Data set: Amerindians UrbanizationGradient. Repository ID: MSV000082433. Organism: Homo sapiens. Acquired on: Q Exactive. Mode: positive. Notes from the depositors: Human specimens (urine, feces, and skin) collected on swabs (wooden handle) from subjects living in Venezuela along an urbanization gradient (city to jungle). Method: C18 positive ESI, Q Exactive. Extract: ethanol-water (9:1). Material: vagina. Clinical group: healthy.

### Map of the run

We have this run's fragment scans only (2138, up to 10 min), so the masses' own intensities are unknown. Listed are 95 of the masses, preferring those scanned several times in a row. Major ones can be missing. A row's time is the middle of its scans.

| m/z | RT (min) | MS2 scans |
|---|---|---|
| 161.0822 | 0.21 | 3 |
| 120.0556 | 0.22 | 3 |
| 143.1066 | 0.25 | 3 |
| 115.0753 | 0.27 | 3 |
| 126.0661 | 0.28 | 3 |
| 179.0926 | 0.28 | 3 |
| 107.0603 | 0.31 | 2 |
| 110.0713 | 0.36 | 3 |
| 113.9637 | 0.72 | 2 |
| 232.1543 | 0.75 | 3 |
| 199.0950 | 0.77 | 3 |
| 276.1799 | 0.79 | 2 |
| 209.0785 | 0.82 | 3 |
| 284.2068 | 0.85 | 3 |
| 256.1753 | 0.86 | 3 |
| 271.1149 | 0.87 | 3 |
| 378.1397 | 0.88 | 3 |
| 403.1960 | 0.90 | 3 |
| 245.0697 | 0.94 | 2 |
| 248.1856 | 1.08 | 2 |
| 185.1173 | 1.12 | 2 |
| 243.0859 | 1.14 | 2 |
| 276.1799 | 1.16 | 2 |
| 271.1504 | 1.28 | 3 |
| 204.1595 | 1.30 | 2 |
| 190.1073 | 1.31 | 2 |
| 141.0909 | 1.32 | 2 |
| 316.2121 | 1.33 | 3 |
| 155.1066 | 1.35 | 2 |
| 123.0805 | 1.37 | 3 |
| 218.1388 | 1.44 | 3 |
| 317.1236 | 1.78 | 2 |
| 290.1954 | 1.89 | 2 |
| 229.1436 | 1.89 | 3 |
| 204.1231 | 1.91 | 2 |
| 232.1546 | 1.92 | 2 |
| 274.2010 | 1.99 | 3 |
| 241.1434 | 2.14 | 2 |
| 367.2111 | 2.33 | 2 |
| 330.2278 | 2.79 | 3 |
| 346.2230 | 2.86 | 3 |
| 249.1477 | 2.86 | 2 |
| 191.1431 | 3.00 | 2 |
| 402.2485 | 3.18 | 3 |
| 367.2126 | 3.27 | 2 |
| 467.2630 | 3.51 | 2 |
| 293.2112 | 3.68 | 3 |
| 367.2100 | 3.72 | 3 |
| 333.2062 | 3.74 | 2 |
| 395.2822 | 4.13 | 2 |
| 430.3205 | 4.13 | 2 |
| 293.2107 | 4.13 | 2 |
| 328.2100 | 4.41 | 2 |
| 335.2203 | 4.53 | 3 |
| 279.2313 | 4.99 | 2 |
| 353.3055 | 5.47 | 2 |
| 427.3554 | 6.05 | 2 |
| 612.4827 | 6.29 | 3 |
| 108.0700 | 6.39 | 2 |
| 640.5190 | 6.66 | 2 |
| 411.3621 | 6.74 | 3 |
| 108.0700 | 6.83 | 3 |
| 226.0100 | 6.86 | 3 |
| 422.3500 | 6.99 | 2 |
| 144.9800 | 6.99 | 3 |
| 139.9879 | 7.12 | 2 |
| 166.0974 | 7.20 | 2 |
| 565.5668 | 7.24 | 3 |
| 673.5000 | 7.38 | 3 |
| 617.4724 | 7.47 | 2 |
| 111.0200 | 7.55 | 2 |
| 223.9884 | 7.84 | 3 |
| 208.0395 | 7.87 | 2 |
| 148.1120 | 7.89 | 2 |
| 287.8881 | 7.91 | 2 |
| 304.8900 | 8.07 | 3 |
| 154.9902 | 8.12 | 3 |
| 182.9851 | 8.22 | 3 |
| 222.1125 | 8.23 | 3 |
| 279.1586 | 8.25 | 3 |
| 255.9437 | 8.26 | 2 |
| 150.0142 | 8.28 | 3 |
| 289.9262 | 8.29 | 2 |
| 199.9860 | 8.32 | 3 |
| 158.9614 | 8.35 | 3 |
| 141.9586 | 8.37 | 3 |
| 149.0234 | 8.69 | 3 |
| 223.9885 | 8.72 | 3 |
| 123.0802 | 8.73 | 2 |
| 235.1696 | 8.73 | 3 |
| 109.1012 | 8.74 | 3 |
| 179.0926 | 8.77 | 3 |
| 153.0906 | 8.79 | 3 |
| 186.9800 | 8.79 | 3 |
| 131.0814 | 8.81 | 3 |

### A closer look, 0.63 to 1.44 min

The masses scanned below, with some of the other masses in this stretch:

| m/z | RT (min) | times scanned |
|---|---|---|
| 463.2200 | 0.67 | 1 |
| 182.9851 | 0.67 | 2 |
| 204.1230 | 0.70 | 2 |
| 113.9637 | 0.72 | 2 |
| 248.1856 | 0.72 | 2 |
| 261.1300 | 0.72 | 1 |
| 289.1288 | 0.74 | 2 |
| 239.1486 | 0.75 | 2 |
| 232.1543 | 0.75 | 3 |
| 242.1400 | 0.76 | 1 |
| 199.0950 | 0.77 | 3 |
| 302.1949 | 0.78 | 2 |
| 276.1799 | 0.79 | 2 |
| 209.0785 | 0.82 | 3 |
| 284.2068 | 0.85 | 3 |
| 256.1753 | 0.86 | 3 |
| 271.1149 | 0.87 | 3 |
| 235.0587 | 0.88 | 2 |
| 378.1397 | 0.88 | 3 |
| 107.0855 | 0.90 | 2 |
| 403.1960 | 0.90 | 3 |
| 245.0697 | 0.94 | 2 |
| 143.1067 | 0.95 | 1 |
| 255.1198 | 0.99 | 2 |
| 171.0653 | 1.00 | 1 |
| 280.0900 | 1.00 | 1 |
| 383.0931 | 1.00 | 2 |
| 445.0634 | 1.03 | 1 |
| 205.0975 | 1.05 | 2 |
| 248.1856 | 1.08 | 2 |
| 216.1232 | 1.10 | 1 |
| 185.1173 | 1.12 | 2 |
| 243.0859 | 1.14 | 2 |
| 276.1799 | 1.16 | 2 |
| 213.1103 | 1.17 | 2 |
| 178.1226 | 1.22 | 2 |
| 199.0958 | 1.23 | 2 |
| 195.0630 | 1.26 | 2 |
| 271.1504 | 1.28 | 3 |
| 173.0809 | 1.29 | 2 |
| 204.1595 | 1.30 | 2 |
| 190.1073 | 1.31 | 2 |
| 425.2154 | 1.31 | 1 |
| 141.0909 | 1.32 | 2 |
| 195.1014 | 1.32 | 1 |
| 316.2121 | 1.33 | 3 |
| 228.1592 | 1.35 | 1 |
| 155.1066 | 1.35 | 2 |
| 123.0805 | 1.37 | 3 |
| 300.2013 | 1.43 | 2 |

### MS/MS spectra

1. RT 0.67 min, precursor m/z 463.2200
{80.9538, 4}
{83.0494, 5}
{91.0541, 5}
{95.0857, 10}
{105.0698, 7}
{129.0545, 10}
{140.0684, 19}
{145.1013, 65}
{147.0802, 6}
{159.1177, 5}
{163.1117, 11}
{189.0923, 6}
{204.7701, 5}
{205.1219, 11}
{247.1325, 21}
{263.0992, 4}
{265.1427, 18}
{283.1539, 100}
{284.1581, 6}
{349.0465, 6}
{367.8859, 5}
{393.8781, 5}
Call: Fragments with one fitting formula: 159.1177 C12H15+, 145.1013 C11H13+, 105.0698 C8H9+, 95.0857 C7H11+, 91.0541 C7H7+.

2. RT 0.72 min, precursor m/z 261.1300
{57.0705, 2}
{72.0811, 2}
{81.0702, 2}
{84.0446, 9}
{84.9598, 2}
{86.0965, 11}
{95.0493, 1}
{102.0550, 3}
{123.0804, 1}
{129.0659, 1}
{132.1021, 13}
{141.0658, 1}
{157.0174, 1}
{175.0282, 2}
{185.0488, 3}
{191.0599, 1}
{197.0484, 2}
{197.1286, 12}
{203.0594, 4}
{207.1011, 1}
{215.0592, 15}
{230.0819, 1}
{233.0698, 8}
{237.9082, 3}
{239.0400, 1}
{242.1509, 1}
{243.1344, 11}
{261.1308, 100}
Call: Fragments with one fitting formula: 81.0702 C6H9+, 57.0705 C4H9+.

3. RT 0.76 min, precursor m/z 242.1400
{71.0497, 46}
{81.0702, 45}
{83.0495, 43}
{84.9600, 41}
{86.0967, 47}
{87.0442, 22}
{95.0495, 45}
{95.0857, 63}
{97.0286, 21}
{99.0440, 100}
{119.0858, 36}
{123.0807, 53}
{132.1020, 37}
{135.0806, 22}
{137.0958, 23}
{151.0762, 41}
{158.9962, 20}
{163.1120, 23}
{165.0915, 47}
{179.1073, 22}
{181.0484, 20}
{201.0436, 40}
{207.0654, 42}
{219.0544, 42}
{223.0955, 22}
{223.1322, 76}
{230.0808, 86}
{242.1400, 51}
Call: Tentative composition C12H20NO4+. This ion alone may not settle the call.
Peak assignments: 71.0497 C4H7O+ | 81.0702 C6H9+ | 83.0495 C5H7O+ | 86.0967 C5H12N+ | 87.0442 C4H7O2+ | 95.0495 C6H7O+ | 95.0857 C7H11+ | 97.0286 C5H5O2+ | 99.0440 C5H7O2+ | 119.0858 C9H11+ | 132.1020 C6H14NO2+ | 135.0806 C9H11O+ | 137.0958 C9H13O+ | 151.0762 C9H11O2+ | 163.1120 C11H15O+ | 165.0915 C10H13O2+ | 179.1073 C11H15O2+ | 242.1400 precursor

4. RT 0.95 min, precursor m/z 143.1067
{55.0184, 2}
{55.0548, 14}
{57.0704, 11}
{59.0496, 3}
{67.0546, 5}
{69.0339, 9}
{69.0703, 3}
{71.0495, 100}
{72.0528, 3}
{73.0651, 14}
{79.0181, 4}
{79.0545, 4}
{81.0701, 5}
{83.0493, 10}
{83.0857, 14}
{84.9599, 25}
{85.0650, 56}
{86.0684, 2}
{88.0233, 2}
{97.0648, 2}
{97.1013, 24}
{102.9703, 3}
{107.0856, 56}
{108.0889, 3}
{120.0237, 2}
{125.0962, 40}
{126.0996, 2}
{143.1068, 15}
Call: C8H15O2+; most likely C8H14O2 as [M+H]+. No structure assigned.
Peak assignments: 55.0548 C4H7+ | 57.0704 C4H9+ | 67.0546 C5H7+ | 69.0339 C4H5O+ | 71.0495 C4H7O+ | 73.0651 C4H9O+ | 79.0545 C6H7+ | 81.0701 C6H9+ | 83.0493 C5H7O+ | 83.0857 C6H11+ | 85.0650 C5H9O+ | 97.1013 C7H13+ | 107.0856 C8H11+ | 143.1068 precursor

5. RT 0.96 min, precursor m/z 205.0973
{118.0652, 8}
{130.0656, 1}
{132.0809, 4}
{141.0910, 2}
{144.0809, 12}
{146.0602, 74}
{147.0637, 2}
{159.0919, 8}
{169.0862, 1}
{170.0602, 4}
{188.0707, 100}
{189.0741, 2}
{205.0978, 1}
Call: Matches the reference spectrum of Tryptophan. Formula C11H12N2O2, ion [M+H]+, structure NC(Cc1c[nH]c2ccccc12)C(=O)O. Ambiguous: O=C(O)CNCc1c[nH]c2ccccc12 fits too.
Peak assignments: 118.0652 C8H8N+ | 130.0656 C9H8N+ | 132.0809 C9H10N+ | 144.0809 C10H10N+ | 146.0602 C9H8NO+ | 159.0919 C10H11N2+ | 170.0602 C11H8NO+ | 188.0707 C11H10NO2+ | 205.0978 precursor

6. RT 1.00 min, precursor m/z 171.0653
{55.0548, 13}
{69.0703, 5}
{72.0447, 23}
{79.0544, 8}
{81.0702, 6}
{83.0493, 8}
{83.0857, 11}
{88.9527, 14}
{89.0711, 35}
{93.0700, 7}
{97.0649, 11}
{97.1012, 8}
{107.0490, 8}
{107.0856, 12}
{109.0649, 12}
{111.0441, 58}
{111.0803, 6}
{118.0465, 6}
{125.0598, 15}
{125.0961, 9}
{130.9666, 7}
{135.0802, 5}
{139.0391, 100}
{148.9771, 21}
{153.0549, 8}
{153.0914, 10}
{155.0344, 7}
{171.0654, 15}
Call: C8H11O4+; most likely C8H10O4 as [M+H]+. No structure assigned.
Peak assignments: 55.0548 C4H7+ | 69.0703 C5H9+ | 79.0544 C6H7+ | 81.0702 C6H9+ | 83.0493 C5H7O+ | 83.0857 C6H11+ | 93.0700 C7H9+ | 97.0649 C6H9O+ | 107.0490 C7H7O+ | 109.0649 C7H9O+ | 111.0441 C6H7O2+ | 125.0598 C7H9O2+ | 139.0391 C7H7O3+ | 153.0549 C8H9O3+ | 155.0344 C7H7O4+ | 171.0654 precursor

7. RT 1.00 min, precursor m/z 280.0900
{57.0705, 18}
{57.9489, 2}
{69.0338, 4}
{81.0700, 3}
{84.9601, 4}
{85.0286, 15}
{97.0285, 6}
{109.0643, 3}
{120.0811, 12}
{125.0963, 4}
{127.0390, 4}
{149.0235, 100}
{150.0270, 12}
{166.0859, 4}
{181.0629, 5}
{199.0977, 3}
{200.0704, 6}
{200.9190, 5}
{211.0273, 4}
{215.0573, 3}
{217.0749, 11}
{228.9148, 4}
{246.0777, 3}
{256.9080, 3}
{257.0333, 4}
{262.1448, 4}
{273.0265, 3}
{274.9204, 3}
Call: Fragments with one fitting formula: 85.0286 C4H5O2+, 57.0705 C4H9+.

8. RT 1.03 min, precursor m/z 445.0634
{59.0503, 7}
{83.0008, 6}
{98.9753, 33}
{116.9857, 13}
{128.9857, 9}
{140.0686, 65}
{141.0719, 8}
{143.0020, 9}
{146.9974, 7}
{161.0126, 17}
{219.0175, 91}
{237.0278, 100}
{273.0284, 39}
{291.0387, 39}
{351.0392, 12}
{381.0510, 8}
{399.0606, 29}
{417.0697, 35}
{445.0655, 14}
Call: Likely metal adduct ion.

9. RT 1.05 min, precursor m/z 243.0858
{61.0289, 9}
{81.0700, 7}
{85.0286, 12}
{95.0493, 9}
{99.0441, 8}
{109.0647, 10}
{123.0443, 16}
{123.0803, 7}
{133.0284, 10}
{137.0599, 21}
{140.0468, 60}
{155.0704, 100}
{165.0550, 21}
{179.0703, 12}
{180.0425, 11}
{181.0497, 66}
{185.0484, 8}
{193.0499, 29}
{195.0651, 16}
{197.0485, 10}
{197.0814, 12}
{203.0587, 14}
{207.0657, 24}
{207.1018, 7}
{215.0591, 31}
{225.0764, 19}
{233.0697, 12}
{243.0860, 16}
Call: C11H15O6+; most likely C11H14O6 as [M+H]+. No structure assigned. Likely class: Organooxygen compounds.
Chance of each structure for C11H14O6 [M+H]+: 2,3-dihydroxy-1-(4-hydroxy-3,5-dimethoxyphenyl)propan-1-one, COc1cc(C(=O)C(O)CO)cc(OC)c1O: 0.48 | methyl 2-hydroxy-2-(4-hydroxy-3,5-dimethoxyphenyl)acetate, COC(=O)C(O)c1cc(OC)c(O)c(OC)c1: 0.04 | something else: 0.48
Peak assignments: 61.0289 C2H5O2+ | 81.0700 C6H9+ | 85.0286 C4H5O2+ | 95.0493 C6H7O+ | 99.0441 C5H7O2+ | 109.0647 C7H9O+ | 123.0443 C7H7O2+ | 133.0284 C8H5O2+ | 137.0599 C8H9O2+ | 140.0468 C7H8O3+• | 155.0704 C8H11O3+ | 165.0550 C9H9O3+ | 179.0703 C10H11O3+ | 180.0425 C9H8O4+• | 181.0497 C9H9O4+ | 193.0499 C10H9O4+ | 195.0651 C10H11O4+ | 197.0814 C10H13O4+ | 207.0657 C11H11O4+ | 225.0764 C11H13O5+ | 243.0860 precursor

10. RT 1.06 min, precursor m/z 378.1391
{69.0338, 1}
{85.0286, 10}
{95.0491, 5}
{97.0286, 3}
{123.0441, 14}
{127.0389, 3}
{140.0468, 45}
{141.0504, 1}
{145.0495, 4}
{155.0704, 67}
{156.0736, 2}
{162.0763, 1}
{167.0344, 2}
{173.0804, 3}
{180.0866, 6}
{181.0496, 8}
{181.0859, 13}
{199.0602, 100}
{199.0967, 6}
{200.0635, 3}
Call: Glucosyringic acid, COc1cc(C(=O)O)cc(OC)c1OC1OC(CO)C(O)C(O)C1O or a close isomer (C15H20O10, [M+NH4]+).
Chance of each structure for C15H20O10 [M+NH4]+: Glucosyringic acid, COc1cc(C(=O)O)cc(OC)c1OC1OC(CO)C(O)C(O)C1O: 0.40 | Benzoic acid + 1O, 2MeO, O-Hex, COc1cc(C(=O)OC2OC(CO)C(O)C(O)C2O)cc(OC)c1O: 0.12 | something else: 0.48
Peak assignments: 85.0286 C4H5O2+ | 95.0491 C6H7O+ | 123.0441 C7H7O2+ | 140.0468 C7H8O3+• | 155.0704 C8H11O3+ | 180.0866 C6H14NO5+ | 181.0496 C9H9O4+ | 181.0859 C10H13O3+ | 199.0602 C9H11O5+ | 199.0967 C10H15O4+

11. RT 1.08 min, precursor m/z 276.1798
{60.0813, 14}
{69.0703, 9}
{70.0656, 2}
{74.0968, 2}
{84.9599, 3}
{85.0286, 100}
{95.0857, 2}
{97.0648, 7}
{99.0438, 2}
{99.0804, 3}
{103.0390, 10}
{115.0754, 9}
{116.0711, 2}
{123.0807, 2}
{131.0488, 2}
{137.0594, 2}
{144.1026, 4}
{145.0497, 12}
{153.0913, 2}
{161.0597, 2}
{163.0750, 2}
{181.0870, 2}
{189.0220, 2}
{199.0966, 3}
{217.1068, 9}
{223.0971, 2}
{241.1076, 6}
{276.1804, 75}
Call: Level 3: CAR 6:0;O | C13H25NO5 | [M+H]+.
Peak assignments: 60.0813 C3H10N+ | 69.0703 C5H9+ | 85.0286 C4H5O2+ | 97.0648 C6H9O+ | 103.0390 C4H7O3+ | 115.0754 C6H11O2+ | 145.0497 C6H9O4+ | 217.1068 C10H17O5+ | 276.1804 precursor

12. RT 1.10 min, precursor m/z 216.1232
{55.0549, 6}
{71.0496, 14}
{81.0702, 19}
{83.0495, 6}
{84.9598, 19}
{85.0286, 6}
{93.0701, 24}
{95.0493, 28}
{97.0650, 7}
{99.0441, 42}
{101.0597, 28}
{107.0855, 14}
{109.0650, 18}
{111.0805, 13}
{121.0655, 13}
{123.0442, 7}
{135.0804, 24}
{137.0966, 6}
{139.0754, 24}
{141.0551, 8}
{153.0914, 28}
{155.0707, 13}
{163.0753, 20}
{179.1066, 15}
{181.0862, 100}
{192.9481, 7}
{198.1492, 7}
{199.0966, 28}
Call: The ion is C10H18NO4+.
Peak assignments: 55.0549 C4H7+ | 71.0496 C4H7O+ | 81.0702 C6H9+ | 83.0495 C5H7O+ | 85.0286 C4H5O2+ | 93.0701 C7H9+ | 95.0493 C6H7O+ | 97.0650 C6H9O+ | 99.0441 C5H7O2+ | 101.0597 C5H9O2+ | 107.0855 C8H11+ | 109.0650 C7H9O+ | 111.0805 C7H11O+ | 121.0655 C8H9O+ | 123.0442 C7H7O2+ | 135.0804 C9H11O+ | 137.0966 C9H13O+ | 139.0754 C8H11O2+ | 141.0551 C7H9O3+ | 153.0914 C9H13O2+ | 155.0707 C8H11O3+ | 163.0753 C10H11O2+ | 181.0862 C10H13O3+ | 199.0966 C10H15O4+

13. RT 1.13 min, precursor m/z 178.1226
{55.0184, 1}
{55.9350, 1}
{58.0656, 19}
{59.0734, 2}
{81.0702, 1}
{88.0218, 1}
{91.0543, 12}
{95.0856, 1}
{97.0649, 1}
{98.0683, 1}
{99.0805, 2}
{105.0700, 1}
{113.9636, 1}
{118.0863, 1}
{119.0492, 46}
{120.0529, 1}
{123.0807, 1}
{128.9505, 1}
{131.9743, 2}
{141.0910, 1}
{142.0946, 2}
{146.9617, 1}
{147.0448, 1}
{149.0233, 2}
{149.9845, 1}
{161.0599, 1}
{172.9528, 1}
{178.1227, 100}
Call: The ion is C11H16NO+.
Chance of each structure for C11H16NO [M]+: (3-formylphenyl)methyl-trimethylazanium, C[N+](C)(C)Cc1cccc(C=O)c1: 0.30 | (2-formylphenyl)methyl-trimethylazanium, C[N+](C)(C)Cc1ccccc1C=O: 0.27 | trimethyl(phenacyl)azanium, C[N+](C)(C)CC(=O)c1ccccc1: 0.16 | (4-formylphenyl)methyl-trimethylazanium, C[N+](C)(C)Cc1ccc(C=O)cc1: 0.04 | something else: 0.23
Peak assignments: 58.0656 C3H8N+ | 91.0543 C7H7+ | 99.0805 C6H11O+ | 119.0492 C8H7O+ | 178.1227 precursor

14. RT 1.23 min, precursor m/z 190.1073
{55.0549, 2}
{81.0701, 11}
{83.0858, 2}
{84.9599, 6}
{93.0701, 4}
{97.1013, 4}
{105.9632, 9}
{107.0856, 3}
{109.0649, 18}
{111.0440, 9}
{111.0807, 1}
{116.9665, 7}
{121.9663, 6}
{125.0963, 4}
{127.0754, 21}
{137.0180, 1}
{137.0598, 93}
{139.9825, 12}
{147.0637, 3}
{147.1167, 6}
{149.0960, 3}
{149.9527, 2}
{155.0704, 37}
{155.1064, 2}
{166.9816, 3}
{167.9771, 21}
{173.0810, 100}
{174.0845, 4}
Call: C8H16NO4+; most likely C8H12O4 as [M+NH4]+. No structure assigned.
Peak assignments: 81.0701 C6H9+ | 93.0701 C7H9+ | 97.1013 C7H13+ | 109.0649 C7H9O+ | 111.0440 C6H7O2+ | 127.0754 C7H11O2+ | 137.0598 C8H9O2+ | 155.0704 C8H11O3+ | 173.0810 C8H13O4+

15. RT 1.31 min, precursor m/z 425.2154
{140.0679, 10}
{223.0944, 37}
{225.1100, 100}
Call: C20H34NaO8+; most likely C20H34O8 as [M+Na]+. No structure assigned. A better scan would help confirm this.
Peak assignments: 223.0944 C10H16NaO4+ | 225.1100 C10H18NaO4+

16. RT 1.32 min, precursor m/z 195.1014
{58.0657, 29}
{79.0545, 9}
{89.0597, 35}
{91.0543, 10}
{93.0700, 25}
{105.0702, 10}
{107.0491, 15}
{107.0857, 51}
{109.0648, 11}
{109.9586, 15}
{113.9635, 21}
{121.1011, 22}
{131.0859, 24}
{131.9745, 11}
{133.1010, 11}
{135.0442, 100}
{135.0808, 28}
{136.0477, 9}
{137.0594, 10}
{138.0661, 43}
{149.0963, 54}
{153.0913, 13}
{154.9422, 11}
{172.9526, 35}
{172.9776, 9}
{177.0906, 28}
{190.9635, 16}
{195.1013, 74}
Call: C11H15O3+; most likely C11H14O3 as [M+H]+. No structure assigned.
Peak assignments: 79.0545 C6H7+ | 91.0543 C7H7+ | 93.0700 C7H9+ | 105.0702 C8H9+ | 107.0491 C7H7O+ | 107.0857 C8H11+ | 109.0648 C7H9O+ | 131.0859 C10H11+ | 135.0442 C8H7O2+ | 135.0808 C9H11O+ | 137.0594 C8H9O2+ | 149.0963 C10H13O+ | 153.0913 C9H13O2+ | 177.0906 C11H13O2+ | 195.1013 precursor

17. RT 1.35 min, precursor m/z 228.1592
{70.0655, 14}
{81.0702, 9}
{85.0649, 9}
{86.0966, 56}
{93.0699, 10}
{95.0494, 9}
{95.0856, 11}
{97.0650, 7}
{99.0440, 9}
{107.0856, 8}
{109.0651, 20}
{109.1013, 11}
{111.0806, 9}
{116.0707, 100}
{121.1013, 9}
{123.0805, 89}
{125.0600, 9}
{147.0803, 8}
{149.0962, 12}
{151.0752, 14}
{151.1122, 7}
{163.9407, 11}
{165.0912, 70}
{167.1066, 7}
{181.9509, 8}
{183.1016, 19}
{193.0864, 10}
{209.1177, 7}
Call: The ion is C12H22NO3+.
Peak assignments: 81.0702 C6H9+ | 85.0649 C5H9O+ | 93.0699 C7H9+ | 95.0494 C6H7O+ | 95.0856 C7H11+ | 97.0650 C6H9O+ | 99.0440 C5H7O2+ | 107.0856 C8H11+ | 109.0651 C7H9O+ | 109.1013 C8H13+ | 111.0806 C7H11O+ | 125.0600 C7H9O2+ | 147.0803 C10H11O+ | 149.0962 C10H13O+ | 151.0752 C9H11O2+ | 151.1122 C10H15O+ | 165.0912 C10H13O2+ | 167.1066 C10H15O2+ | 183.1016 C10H15O3+

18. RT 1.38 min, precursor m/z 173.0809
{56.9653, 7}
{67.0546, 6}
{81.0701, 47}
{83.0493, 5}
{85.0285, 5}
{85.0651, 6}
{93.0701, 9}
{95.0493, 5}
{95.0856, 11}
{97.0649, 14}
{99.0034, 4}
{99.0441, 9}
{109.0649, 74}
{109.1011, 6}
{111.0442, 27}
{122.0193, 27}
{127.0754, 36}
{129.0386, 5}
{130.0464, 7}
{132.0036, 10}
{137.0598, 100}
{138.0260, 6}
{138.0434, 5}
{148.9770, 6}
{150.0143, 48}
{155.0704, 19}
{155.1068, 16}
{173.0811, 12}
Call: Appears at about the same time as scan 14, and the two masses fit one molecule, C8H12O4, as [M+NH4]+ there and [M+H]+ here. So this ion is probably C8H13O4+.
Peak assignments: 67.0546 C5H7+ | 81.0701 C6H9+ | 83.0493 C5H7O+ | 85.0285 C4H5O2+ | 85.0651 C5H9O+ | 93.0701 C7H9+ | 95.0493 C6H7O+ | 95.0856 C7H11+ | 97.0649 C6H9O+ | 99.0441 C5H7O2+ | 109.0649 C7H9O+ | 111.0442 C6H7O2+ | 127.0754 C7H11O2+ | 137.0598 C8H9O2+ | 155.0704 C8H11O3+ | 173.0811 precursor

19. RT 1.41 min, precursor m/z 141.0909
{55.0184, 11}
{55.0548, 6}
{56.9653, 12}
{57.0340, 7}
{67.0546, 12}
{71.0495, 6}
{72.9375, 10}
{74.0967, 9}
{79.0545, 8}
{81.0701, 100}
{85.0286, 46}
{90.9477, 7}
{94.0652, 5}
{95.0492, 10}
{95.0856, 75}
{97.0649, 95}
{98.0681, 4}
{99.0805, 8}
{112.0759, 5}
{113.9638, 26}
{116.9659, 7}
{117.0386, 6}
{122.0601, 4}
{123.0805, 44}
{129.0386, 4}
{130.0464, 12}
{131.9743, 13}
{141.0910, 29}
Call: The ion is C8H13O2+.
Peak assignments: 55.0184 C3H3O+ | 55.0548 C4H7+ | 57.0340 C3H5O+ | 67.0546 C5H7+ | 71.0495 C4H7O+ | 79.0545 C6H7+ | 81.0701 C6H9+ | 85.0286 C4H5O2+ | 95.0492 C6H7O+ | 95.0856 C7H11+ | 97.0649 C6H9O+ | 99.0805 C6H11O+ | 141.0910 precursor

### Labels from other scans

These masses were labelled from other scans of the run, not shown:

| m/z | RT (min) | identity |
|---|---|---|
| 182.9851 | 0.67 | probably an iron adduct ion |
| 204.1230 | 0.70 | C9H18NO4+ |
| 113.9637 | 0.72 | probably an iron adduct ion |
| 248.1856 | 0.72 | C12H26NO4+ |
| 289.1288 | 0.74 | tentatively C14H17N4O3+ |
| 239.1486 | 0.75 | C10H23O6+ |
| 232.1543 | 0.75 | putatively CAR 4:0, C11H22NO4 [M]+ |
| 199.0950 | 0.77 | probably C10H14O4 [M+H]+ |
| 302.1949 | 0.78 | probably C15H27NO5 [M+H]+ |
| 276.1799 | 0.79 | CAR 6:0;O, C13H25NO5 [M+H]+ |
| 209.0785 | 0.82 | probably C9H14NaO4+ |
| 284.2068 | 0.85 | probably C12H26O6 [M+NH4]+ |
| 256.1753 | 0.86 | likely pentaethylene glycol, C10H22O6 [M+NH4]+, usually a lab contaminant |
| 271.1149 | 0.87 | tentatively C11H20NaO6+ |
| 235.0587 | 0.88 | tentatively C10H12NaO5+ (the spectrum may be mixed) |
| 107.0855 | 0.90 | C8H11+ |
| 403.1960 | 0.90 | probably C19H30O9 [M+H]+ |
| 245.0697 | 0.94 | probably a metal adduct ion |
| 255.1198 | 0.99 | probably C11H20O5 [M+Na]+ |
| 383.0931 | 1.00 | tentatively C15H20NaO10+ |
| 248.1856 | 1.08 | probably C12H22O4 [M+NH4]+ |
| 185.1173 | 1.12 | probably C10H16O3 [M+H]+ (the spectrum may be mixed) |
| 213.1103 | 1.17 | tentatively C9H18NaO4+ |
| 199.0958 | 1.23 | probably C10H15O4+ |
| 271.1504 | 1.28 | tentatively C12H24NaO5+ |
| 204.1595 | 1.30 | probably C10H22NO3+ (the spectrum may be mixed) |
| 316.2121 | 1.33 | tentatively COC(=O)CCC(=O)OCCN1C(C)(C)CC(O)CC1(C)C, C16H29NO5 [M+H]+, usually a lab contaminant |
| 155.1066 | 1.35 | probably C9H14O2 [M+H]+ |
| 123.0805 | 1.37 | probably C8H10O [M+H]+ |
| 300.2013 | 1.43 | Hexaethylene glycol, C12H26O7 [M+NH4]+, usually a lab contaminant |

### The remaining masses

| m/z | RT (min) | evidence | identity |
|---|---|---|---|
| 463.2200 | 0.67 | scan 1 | unknown |
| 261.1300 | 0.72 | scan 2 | unknown |
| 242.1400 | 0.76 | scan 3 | tentatively C12H20NO4+ |
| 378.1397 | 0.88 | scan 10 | Glucosyringic acid or an isomer, C15H20O10 [M+NH4]+ |
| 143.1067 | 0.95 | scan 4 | probably C8H14O2 [M+H]+ |
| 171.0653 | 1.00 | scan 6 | probably C8H10O4 [M+H]+ |
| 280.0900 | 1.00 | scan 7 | unknown |
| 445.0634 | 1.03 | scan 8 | probably a metal adduct ion |
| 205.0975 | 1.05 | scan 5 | putatively Tryptophan or an isomer, C11H12N2O2 [M+H]+ |
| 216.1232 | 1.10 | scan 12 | C10H18NO4+ |
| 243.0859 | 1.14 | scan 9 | probably C11H14O6 [M+H]+ |
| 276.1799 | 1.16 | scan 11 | CAR 6:0;O, C13H25NO5 [M+H]+ |
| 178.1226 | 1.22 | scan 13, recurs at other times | C11H16NO+ (perhaps background, or a peak's tail) |
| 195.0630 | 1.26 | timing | probably [M+Na]+ of the molecule that gives 190.1073 (C8H12O4) |
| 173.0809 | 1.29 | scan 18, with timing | probably [M+H]+ of the molecule that gives 190.1073 (C8H12O4) |
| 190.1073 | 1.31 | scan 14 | probably C8H12O4 [M+NH4]+ |
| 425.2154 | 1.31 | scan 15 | probably C20H34O8 [M+Na]+ |
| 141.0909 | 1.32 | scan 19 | C8H13O2+ |
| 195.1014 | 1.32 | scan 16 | probably C11H14O3 [M+H]+ |
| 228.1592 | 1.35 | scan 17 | C12H22NO3+ |

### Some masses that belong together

- At 1.31 min, 3 masses probably come from one molecule, C8H12O4: 190.1073 [M+NH4]+, 173.0809 [M+H]+ and 195.0630 [M+Na]+.